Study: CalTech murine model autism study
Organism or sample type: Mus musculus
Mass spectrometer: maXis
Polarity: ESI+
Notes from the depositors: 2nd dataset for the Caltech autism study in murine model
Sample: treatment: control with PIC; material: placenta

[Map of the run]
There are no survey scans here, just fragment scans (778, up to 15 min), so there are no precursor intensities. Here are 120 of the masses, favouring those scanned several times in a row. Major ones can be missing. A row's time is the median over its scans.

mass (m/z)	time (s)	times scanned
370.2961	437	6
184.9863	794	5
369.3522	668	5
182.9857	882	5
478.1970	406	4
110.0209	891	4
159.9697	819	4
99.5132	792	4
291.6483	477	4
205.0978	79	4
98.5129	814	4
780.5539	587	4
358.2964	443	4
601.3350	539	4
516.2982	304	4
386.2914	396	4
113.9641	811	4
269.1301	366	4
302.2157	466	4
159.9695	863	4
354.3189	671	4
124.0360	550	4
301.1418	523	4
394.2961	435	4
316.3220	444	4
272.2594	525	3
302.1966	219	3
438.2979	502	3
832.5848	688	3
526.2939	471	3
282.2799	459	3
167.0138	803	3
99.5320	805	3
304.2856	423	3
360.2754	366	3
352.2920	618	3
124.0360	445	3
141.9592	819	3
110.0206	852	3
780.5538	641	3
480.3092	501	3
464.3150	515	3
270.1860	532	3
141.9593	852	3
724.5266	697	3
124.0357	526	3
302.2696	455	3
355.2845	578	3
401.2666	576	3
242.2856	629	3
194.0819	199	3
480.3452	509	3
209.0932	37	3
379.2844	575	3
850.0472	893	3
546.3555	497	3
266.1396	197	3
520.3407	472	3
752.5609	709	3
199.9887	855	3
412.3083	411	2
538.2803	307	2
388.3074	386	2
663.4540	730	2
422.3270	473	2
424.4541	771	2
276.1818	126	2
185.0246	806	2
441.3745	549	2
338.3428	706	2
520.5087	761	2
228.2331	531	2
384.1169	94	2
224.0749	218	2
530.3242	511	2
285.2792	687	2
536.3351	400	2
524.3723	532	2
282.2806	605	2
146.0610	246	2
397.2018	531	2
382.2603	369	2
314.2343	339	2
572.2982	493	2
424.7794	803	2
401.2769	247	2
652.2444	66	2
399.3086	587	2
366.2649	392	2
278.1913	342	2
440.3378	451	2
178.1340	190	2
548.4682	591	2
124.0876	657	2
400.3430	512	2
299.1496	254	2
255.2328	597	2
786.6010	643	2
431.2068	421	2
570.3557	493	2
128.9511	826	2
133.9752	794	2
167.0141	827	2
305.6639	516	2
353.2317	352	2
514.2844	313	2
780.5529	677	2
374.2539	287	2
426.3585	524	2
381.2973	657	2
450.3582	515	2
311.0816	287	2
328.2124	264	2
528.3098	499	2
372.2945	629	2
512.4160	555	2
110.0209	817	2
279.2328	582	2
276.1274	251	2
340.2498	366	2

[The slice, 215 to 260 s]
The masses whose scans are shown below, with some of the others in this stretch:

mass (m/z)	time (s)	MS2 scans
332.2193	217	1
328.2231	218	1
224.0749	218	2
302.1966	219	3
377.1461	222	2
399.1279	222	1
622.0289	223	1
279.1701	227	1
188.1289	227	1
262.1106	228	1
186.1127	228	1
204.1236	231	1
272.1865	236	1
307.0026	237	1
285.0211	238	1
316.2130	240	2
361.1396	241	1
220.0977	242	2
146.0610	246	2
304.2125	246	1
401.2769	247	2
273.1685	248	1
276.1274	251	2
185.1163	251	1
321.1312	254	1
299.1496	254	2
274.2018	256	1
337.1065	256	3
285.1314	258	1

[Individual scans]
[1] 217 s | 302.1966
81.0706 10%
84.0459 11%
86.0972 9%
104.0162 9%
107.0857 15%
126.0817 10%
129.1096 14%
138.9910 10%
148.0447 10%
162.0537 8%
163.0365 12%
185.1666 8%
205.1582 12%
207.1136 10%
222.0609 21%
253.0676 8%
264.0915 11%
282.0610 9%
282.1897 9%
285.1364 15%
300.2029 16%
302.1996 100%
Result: Best ion formula, uncertain: C15H28NO5+. A better scan would help confirm this.

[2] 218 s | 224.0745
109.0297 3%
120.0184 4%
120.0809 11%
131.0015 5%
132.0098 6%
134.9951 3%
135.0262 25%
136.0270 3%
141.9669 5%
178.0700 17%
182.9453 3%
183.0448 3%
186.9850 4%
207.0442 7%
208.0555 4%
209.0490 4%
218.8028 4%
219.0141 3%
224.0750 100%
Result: Best ion formula, uncertain: C11H14NO2S+.
Annotated peaks:
- 109.0297 = C6H5O2+
- 120.0809 = C8H10N+
- 135.0262 = C8H7S+
- 178.0700 = C10H12NS+
- 208.0555 = C11H12O2S+•
- 224.0750 = C11H14NO2S+ precursor
Candidates for C11H13NO2S [M+H]+, with the chance of each:
- 2-(4-methylphenyl)-1,3-thiazolidine-4-carboxylic acid, Cc1ccc(C2NC(C(=O)O)CS2)cc1, p=0.30
- 2-(2-methylphenyl)-1,3-thiazolidine-4-carboxylic acid, Cc1ccccc1C1NC(C(=O)O)CS1, p=0.15
- 2-benzyl-1,3-thiazolidine-4-carboxylic acid, O=C(O)C1CSC(Cc2ccccc2)N1, p=0.07
- not listed, p=0.48

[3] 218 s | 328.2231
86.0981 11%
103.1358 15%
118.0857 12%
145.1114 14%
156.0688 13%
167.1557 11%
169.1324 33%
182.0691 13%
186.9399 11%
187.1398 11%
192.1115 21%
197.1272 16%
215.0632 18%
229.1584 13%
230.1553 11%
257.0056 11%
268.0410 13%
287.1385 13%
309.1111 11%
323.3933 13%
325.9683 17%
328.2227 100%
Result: Best ion formula, uncertain: C16H30N3O4+. This spectrum alone may not be enough to confirm it.

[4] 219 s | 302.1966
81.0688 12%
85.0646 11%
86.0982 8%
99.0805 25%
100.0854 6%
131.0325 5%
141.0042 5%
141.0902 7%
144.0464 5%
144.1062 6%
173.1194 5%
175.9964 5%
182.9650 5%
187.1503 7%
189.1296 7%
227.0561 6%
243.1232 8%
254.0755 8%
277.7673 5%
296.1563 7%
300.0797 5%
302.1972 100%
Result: Best ion formula, uncertain: C15H28NO5+. A better scan would help confirm this.

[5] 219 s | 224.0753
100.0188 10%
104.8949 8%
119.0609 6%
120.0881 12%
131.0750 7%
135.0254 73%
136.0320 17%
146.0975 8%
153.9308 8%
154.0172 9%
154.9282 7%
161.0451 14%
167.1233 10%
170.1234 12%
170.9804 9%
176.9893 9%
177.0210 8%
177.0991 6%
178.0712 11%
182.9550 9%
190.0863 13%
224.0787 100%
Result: Precursor loses CH2O2 to 178.0712. Small ions: 146.0975 C10H12N+. Formula: undetermined. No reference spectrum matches.

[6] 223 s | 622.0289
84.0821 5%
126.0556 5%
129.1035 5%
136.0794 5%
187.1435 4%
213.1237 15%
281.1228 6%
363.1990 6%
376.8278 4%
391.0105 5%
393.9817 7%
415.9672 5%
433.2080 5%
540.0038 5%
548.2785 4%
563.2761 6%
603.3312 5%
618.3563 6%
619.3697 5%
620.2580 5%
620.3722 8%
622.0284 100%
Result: Small ions: 129.1035 C6H13N2O+, 84.0821 C5H10N+. Often a marker: 84.0821 (lysine or pipecolate immonium); isomers are possible. Formula: undetermined. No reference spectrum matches.

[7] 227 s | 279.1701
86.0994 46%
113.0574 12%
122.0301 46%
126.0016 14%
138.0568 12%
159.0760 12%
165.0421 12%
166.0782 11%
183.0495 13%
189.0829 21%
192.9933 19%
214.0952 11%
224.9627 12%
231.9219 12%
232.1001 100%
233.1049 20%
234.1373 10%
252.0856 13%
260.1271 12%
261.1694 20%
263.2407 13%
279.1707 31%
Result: Best ion formula, uncertain: C15H23N2O3+. A better scan would help confirm this. Some main peaks are unassigned, so the spectrum may be mixed.

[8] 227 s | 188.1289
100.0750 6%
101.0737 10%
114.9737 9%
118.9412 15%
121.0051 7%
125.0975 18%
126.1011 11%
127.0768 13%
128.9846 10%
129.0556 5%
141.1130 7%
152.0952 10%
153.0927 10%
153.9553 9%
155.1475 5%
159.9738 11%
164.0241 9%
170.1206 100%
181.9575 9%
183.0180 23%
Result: Best ion formula, uncertain: C9H18NO3+.

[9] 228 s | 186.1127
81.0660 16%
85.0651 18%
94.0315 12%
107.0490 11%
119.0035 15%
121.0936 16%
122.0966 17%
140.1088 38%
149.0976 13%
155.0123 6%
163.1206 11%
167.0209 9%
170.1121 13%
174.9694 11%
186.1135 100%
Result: Likely formula C9H15NO3 ([M+H]+, ion C9H16NO3+).

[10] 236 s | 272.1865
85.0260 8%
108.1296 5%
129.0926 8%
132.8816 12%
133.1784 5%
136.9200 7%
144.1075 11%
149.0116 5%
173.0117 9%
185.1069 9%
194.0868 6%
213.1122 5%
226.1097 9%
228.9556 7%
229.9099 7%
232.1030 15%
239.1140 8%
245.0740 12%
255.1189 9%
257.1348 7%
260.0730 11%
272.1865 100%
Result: Best ion formula, uncertain: C14H26NO4+. A better scan would help confirm this.

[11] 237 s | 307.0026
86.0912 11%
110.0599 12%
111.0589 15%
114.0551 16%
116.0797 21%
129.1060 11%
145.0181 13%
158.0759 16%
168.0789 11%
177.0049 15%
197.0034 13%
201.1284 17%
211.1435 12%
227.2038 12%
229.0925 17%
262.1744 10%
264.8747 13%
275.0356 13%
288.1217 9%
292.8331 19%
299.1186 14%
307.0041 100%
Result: Composition C10H9ClN4NaO2S+; not identified further. This ion alone may not settle the call. Some main peaks are unassigned, so the spectrum may be mixed.

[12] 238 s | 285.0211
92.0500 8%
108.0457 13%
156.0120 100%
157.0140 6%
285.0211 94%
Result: [M+H]+, C10H9ClN4O2S, Nc1ccc(S(=O)(=O)Nc2ccc(Cl)nn2)cc1, Sulfachloropyridazine [level 2] The spectrum does not separate it from Sulfaclozine (Nc1ccc(S(=O)(=O)Nc2cncc(Cl)n2)cc1). Compound class: Benzene and substituted derivatives.
Annotated peaks:
- 92.0500 = C6H6N+
- 108.0457 = C6H6NO+
- 156.0120 = C6H6NO2S+
- 285.0211 = C10H10ClN4O2S+ precursor

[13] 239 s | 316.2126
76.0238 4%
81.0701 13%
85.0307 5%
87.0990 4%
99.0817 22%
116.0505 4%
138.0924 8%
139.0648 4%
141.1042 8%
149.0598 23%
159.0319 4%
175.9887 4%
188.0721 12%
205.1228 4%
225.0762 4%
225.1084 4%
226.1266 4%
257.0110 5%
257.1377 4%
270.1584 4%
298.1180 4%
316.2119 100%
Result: Best ion formula, uncertain: C16H30NO5+.

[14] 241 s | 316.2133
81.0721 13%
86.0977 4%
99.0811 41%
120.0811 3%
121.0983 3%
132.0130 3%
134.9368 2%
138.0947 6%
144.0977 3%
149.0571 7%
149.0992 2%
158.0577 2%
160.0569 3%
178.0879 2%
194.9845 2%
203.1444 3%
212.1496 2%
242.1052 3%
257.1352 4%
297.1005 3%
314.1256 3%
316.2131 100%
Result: Best ion formula, uncertain: C16H30NO5+. A better scan would help confirm this.
Annotated peaks:
- 86.0977 = C5H12N+
- 99.0811 = C6H11O+
- 120.0811 = C8H10N+
- 203.1444 = C14H19O+
- 316.2131 = C16H30NO5+ precursor

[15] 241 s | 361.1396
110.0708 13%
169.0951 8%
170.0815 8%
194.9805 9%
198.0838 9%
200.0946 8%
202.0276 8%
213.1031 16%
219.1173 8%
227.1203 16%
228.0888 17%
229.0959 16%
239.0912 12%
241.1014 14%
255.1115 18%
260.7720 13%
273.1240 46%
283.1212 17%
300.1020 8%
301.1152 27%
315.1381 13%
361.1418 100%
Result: Best ion formula, uncertain: C18H21N2O6+.
Annotated peaks:
- 170.0815 = C8H12NO3+
- 200.0946 = C12H12N2O+•
- 202.0276 = C11H6O4+•
- 213.1031 = C13H13N2O+
- 219.1173 = C17H15+
- 227.1203 = C14H15N2O+
- 228.0888 = C10H14NO5+
- 229.0959 = C10H15NO5+•
- 239.0912 = C12H15O5+
- 255.1115 = C12H17NO5+•
- 273.1240 = C15H17N2O3+
- 283.1212 = C17H17NO3+•
- 300.1020 = C17H16O5+•
- 361.1418 = C18H21N2O6+ precursor

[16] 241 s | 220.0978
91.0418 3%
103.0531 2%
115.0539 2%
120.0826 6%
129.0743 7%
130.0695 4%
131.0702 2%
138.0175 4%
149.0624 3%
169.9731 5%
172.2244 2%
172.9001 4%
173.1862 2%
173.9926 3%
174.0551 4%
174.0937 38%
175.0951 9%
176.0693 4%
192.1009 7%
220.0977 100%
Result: Best ion formula, uncertain: C12H14NO3+. A better scan would help confirm this.

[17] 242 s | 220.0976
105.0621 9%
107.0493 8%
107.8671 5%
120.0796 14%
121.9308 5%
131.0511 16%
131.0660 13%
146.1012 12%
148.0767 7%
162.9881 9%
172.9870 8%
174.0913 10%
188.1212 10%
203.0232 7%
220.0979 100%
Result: Best ion formula, uncertain: C12H14NO3+.

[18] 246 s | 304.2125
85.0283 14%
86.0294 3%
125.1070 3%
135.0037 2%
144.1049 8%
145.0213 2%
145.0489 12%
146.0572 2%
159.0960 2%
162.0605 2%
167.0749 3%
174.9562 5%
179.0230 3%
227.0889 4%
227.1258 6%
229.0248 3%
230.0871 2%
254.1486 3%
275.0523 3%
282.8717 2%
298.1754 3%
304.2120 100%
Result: Best ion formula, uncertain: C15H30NO5+. A better scan would help confirm this.

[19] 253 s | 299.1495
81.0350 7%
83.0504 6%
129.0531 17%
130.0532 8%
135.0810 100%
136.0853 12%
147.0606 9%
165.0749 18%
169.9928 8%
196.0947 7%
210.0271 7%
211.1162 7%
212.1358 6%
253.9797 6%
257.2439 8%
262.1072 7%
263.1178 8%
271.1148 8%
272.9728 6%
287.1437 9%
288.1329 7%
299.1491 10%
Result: Likely formula C15H22O6 ([M+H]+, ion C15H23O6+). A better scan would help confirm this.
Annotated peaks:
- 83.0504 = C5H7O+
- 135.0810 = C9H11O+
- 299.1491 = C15H23O6+ precursor
Candidates for C15H22O6 [M+H]+, with the chance of each:
- Cc1ccc(C2OCC(O)C(C(O)C(O)CO)O2)cc1C, p=0.16
- Cc1ccc(C2OC(CO)C(O)C(C(O)CO)O2)cc1C, p=0.08
- Cc1ccc(C2OCC(O)C(C(O)C(O)CO)O2)c(C)c1, p=0.05
- not listed, p=0.71

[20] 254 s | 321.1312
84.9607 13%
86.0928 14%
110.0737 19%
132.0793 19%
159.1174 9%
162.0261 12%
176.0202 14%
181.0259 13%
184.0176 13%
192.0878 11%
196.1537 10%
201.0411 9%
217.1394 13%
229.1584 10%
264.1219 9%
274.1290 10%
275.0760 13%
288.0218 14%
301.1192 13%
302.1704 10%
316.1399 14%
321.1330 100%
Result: Appears at about the same time as scan 19, and together they fit one molecule, C15H22O6, as [M+H]+ there and [M+Na]+ here. So this ion is probably C15H22NaO6+.

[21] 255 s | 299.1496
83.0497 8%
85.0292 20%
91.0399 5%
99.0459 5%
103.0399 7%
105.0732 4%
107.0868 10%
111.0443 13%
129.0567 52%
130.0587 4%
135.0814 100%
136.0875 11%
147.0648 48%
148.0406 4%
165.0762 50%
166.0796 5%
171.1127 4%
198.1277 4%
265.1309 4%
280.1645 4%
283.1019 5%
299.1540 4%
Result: Likely formula C15H22O6 ([M+H]+, ion C15H23O6+).
Annotated peaks:
- 83.0497 = C5H7O+
- 85.0292 = C4H5O2+
- 91.0399 = C3H7O3+
- 103.0399 = C4H7O3+
- 107.0868 = C8H11+
- 111.0443 = C6H7O2+
- 135.0814 = C9H11O+
- 147.0648 = C6H11O4+
- 165.0762 = C6H13O5+
Candidates for C15H22O6 [M+H]+, with the chance of each:
- Cc1ccc(C2OCC(O)C(C(O)C(O)CO)O2)cc1C, p=0.08
- Cc1ccc(C2OC(CO)C(O)C(C(O)CO)O2)cc1C, p=0.08
- Cc1ccc(C2OCC(O)C(C(O)C(O)CO)O2)c(C)c1, p=0.06
- not listed, p=0.78

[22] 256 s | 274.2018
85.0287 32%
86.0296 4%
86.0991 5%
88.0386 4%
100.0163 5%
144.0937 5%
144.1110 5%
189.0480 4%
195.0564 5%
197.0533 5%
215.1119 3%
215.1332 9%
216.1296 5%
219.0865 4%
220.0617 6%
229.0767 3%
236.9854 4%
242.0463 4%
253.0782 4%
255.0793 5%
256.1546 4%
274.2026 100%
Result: Composition C14H28NO4+; not identified further.

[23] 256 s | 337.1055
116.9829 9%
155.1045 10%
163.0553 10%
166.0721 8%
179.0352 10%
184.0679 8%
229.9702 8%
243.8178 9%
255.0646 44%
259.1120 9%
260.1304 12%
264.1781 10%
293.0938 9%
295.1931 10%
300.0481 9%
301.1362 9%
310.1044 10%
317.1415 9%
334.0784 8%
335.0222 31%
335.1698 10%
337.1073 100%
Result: Best ion formula, uncertain: C15H22KO6+. This ion alone may not settle the call.

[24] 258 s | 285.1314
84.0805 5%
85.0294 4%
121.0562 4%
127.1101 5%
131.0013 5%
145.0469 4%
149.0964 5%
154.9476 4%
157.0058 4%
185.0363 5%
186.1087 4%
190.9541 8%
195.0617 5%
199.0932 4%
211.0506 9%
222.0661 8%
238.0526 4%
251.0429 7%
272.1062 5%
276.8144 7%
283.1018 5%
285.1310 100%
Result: Small ions: 85.0294 C4H5O2+, 84.0805 C5H10N+. Often a marker: 84.0805 (lysine or pipecolate immonium); isomers are possible. Formula: undetermined. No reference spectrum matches.

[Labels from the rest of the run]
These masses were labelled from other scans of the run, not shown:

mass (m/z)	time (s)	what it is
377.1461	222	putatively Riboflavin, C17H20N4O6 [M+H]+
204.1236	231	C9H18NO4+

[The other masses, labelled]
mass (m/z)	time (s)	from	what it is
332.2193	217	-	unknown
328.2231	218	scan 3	tentatively C16H30N3O4+
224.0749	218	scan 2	tentatively C11H14NO2S+
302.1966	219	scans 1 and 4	tentatively C15H28NO5+
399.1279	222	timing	probably [M+Na]+ of the molecule that gives 377.1461 (putatively Riboflavin)
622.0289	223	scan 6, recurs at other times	unknown (perhaps background, or a peak's tail)
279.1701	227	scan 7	tentatively C15H23N2O3+ (the spectrum may be mixed)
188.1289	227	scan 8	tentatively C9H18NO3+
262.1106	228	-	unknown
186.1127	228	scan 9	probably C9H15NO3 [M+H]+
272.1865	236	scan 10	tentatively C14H26NO4+
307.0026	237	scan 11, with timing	probably [M+Na]+ of the molecule that gives 285.0211 (putatively Sulfachloropyridazine or an isomer), often an added standard
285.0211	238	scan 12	putatively Sulfachloropyridazine or an isomer, C10H9ClN4O2S [M+H]+, often an added standard
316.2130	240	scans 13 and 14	tentatively C16H30NO5+
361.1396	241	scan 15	tentatively C18H21N2O6+
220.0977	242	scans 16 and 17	tentatively C12H14NO3+
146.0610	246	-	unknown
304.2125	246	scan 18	tentatively C15H30NO5+
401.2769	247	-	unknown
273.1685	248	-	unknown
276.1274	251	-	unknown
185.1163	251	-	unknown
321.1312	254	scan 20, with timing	probably [M+Na]+ of the molecule that gives 299.1496 (C15H22O6)
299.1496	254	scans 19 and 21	probably C15H22O6 [M+H]+
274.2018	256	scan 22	probably C14H28NO4+
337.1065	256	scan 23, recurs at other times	tentatively C15H22KO6+ (perhaps background, or a peak's tail)
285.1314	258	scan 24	unknown

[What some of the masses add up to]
- At 222 s, 2 masses probably come from one molecule, putatively Riboflavin (C17H20N4O6): 377.1461 [M+H]+ and 399.1279 [M+Na]+.
- At 238 s, 2 masses probably come from one molecule, putatively Sulfachloropyridazine or an isomer (C10H9ClN4O2S), often an added standard: 285.0211 [M+H]+ and 307.0026 [M+Na]+.
- At 254 s, 2 masses probably come from one molecule, C15H22O6: 299.1496 [M+H]+ and 321.1312 [M+Na]+.